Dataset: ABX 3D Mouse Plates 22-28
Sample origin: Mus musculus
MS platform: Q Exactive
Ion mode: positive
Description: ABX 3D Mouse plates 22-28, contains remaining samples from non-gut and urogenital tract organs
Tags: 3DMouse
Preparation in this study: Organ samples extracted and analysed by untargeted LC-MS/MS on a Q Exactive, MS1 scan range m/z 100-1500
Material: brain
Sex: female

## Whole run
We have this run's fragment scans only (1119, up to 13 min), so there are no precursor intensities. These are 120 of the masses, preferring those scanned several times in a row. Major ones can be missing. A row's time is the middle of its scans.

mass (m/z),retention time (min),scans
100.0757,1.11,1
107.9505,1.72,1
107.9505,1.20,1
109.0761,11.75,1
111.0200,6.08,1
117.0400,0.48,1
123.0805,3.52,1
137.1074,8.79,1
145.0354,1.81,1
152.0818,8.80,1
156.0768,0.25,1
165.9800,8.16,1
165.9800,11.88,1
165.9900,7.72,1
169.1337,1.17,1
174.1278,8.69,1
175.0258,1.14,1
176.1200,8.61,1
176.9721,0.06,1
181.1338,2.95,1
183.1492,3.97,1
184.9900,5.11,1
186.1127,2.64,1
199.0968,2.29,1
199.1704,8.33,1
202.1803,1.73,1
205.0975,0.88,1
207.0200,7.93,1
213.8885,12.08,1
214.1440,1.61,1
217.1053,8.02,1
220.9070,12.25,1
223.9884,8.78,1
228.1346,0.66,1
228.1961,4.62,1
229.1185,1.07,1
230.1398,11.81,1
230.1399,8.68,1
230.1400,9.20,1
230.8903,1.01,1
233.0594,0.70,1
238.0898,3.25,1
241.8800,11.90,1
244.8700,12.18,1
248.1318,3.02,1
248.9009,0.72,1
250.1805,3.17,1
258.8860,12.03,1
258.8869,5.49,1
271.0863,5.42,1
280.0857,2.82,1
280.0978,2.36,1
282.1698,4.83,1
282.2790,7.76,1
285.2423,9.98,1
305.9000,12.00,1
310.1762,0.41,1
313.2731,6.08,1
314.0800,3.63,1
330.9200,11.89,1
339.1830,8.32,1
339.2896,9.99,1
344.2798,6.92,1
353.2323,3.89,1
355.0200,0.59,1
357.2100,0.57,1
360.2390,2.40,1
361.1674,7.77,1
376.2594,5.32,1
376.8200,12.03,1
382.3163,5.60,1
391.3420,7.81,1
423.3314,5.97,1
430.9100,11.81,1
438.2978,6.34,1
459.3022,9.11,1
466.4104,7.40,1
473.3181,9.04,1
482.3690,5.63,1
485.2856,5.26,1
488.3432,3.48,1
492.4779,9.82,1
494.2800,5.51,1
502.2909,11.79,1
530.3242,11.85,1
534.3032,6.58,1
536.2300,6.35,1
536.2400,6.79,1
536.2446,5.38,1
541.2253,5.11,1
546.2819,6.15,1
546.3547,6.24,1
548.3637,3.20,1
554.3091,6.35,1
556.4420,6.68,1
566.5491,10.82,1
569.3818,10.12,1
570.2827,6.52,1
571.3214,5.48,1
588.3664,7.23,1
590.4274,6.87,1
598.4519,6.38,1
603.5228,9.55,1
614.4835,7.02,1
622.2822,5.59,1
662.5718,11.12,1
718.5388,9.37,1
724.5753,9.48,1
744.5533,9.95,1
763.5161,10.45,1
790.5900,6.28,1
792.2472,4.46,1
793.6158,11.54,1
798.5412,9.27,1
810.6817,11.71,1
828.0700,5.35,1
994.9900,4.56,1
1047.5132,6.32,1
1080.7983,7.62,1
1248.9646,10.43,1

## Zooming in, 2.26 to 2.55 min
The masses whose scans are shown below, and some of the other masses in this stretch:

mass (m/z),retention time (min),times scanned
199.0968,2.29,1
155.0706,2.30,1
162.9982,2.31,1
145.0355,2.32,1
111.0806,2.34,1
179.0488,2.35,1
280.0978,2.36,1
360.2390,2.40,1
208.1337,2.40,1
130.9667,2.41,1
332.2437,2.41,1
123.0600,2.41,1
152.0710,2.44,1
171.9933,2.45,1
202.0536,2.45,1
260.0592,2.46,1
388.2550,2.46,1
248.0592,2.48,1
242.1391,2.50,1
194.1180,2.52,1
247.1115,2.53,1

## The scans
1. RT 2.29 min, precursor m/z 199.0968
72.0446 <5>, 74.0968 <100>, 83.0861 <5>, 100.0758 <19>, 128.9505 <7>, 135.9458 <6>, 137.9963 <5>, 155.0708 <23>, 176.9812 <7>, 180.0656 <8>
Ion formula probably C10H15O4+. This ion alone may not settle the call. Much of the strong signal is not assigned to this ion.

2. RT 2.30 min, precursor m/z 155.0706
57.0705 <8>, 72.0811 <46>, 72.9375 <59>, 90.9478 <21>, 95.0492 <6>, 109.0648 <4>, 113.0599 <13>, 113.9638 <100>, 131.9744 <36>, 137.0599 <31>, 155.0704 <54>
Ion formula C8H11O3+; adduct and structure open. Much of the strong signal is not assigned to this ion.

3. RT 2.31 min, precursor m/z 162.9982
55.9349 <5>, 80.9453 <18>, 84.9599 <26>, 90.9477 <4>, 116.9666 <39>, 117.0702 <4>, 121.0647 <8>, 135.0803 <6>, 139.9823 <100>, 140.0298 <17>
Reads as inorganic or metal-containing ion.

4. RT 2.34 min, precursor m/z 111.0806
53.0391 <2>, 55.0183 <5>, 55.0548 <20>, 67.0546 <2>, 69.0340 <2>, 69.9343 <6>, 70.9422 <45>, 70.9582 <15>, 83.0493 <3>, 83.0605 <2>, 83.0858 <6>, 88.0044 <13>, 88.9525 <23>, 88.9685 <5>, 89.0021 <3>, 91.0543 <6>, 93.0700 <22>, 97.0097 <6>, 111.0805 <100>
Ion formula probably C7H11O+.

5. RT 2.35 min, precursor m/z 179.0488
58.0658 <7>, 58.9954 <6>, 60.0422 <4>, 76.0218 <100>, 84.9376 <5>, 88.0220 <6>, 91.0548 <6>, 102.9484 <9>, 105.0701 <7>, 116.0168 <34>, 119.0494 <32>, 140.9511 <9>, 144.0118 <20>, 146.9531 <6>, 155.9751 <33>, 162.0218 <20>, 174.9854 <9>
[M+H]+ of C5H10N2O3S; a weak lead is Cys-gly, NC(CS)C(=O)NCC(=O)O or something close to it. Class: Carboxylic acids and derivatives.
Assigned peaks: m/z 58.0658 C3H8N+ (loss of C2H3NO3S); m/z 58.9954 C2H3S+ (loss of C3H8N2O3); m/z 76.0218 C2H6NS+ (loss of C3H5NO3); m/z 88.0220 C3H6NS+ (loss of C2H5NO3); m/z 116.0168 C4H6NOS+ (loss of CH5NO2); m/z 144.0118 C5H6NO2S+ (loss of H2O + NH3); m/z 162.0218 C5H8NO3S+ (loss of NH3)

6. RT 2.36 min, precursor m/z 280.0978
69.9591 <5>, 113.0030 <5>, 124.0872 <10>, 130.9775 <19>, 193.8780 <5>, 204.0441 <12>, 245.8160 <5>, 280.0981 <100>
Ion formula probably C12H19NNaO3S+. This scan alone may not settle the call.

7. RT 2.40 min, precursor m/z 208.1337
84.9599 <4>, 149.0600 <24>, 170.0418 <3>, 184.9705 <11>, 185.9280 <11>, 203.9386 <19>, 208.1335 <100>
Ion formula probably C12H18NO2+.

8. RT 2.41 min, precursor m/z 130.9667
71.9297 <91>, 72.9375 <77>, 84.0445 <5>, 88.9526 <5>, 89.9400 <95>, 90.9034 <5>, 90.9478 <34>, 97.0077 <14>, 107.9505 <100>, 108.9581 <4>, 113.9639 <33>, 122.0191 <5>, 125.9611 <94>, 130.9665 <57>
Reads as inorganic or metal-containing ion.

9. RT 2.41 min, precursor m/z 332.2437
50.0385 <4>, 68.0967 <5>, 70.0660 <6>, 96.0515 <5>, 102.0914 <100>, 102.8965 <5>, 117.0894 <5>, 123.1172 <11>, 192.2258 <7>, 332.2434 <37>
Small ions: 123.1172 C9H15+, 102.0914 C5H12NO+. Candidate ion formulas, none certain: C17H34NO5+ 0.35.

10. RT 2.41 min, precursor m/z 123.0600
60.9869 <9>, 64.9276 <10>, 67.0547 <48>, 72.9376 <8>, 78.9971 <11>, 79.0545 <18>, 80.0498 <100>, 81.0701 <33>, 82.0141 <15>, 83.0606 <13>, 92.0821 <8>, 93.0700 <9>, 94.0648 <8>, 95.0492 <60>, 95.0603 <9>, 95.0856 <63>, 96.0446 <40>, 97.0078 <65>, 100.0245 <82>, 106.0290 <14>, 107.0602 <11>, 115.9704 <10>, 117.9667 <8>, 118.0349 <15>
No annotation.

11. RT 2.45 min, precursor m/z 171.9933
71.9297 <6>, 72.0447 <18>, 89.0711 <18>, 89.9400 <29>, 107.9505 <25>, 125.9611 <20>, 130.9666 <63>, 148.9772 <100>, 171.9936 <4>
Reads as inorganic or metal-containing ion.

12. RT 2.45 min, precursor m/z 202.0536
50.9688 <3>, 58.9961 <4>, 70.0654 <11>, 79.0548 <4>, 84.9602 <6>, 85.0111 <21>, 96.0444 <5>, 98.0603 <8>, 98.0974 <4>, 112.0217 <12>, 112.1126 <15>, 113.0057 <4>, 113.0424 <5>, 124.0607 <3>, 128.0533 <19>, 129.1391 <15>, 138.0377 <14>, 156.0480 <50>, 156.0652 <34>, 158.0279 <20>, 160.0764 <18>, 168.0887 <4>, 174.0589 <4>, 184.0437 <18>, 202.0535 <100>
Ion formula probably C8H12NO3S+. The call may need more than this one scan.
Assigned peaks: m/z 58.9961 C2H3S+ (loss of C6H9NO3); m/z 70.0654 C4H8N+ (loss of C4H4O3S); m/z 79.0548 C6H7+ (loss of C2H5NO3S); m/z 85.0111 C4H5S+ (loss of C4H7NO3); m/z 96.0444 C5H6NO+ (loss of C3H6O2S); m/z 98.0603 C5H8NO+ (loss of C3H4O2S); m/z 98.0974 C6H12N+ (loss of C2O3S); m/z 112.0217 C5H6NS+ (loss of C3H6O3); m/z 113.0057 C5H5OS+ (loss of C3H7NO2); m/z 113.0424 C6H9S+ (loss of C2H3NO3); m/z 128.0533 C6H10NS+ (loss of C2H2O3); m/z 138.0377 C7H8NS+ (loss of CH2O2 + H2O); m/z 156.0480 C7H10NOS+ (loss of CH2O2); m/z 156.0652 C7H10NO3+ (loss of CH2S); m/z 158.0279 C6H8NO2S+ (loss of C2H4O); m/z 174.0589 C7H12NO2S+ (loss of CO); m/z 184.0437 C8H10NO2S+ (loss of H2O); m/z 202.0535 C8H12NO3S+ precursor

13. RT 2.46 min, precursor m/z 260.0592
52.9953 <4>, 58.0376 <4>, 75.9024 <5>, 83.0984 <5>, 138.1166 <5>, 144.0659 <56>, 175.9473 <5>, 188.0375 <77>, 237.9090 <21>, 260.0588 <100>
Small ions: 144.0659 C6H10NO3+. Candidate ion formulas, none certain: C10H14NO5S+ 0.33.

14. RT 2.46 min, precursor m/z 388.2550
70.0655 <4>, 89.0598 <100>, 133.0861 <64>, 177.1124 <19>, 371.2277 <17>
Likely Octaethylene glycol, OCCOCCOCCOCCOCCOCCOCCOCCO (C16H34O9, [M+NH4]+). Class: Organooxygen compounds.
Assigned peaks: m/z 89.0598 C4H9O2+; m/z 133.0861 C6H13O3+; m/z 177.1124 C8H17O4+; m/z 371.2277 C16H35O9+ (loss of NH3)
Possible structures for C16H34O9 [M+NH4]+ (probability): Octaethylene glycol, OCCOCCOCCOCCOCCOCCOCCOCCO 90%; none of these 10%

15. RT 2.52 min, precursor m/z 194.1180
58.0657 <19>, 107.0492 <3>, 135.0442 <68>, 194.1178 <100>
[M]+ of C11H16NO2; best candidate, uncertain: (4-carboxyphenyl)methyl-trimethylazanium, C[N+](C)(C)Cc1ccc(C(=O)O)cc1.
Assigned peaks: m/z 58.0657 C3H8N+ (loss of C8H8O2); m/z 107.0492 C7H7O+ (loss of C4H9NO); m/z 135.0442 C8H7O2+ (loss of C3H9N); m/z 194.1178 C11H16NO2+ precursor
Possible structures for C11H16NO2 [M]+ (probability): (4-carboxyphenyl)methyl-trimethylazanium, C[N+](C)(C)Cc1ccc(C(=O)O)cc1 58%; (3-carboxyphenyl)methyl-trimethylazanium, C[N+](C)(C)Cc1cccc(C(=O)O)c1 6%; none of these 36%

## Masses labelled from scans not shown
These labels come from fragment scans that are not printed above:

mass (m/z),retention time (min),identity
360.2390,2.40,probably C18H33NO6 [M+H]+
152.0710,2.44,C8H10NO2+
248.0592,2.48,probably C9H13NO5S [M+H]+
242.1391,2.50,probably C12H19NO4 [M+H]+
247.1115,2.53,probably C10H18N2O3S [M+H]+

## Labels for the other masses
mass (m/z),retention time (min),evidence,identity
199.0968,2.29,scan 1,tentatively C10H15O4+ (the spectrum may be mixed)
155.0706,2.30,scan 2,probably C8H11O3+ (the spectrum may be mixed)
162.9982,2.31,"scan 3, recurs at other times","probably an inorganic or metal-containing ion (perhaps background, or a peak's tail)"
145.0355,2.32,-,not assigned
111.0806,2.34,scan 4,tentatively C7H11O+
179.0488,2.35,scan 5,"tentatively Cys-gly or an isomer, C5H10N2O3S [M+H]+"
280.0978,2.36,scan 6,tentatively C12H19NNaO3S+
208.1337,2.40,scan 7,tentatively C12H18NO2+
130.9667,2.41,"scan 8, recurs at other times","probably an inorganic or metal-containing ion (perhaps background, or a peak's tail)"
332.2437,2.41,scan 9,not assigned
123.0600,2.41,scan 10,not assigned
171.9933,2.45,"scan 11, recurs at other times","probably an inorganic or metal-containing ion (perhaps background, or a peak's tail)"
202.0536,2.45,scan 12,tentatively C8H12NO3S+
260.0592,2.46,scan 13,not assigned
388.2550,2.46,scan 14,"likely Octaethylene glycol, C16H34O9 [M+NH4]+, usually a lab contaminant"
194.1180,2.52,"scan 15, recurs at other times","tentatively (4-carboxyphenyl)methyl-trimethylazanium, C11H16NO2 [M]+, usually a lab contaminant (perhaps background, or a peak's tail)"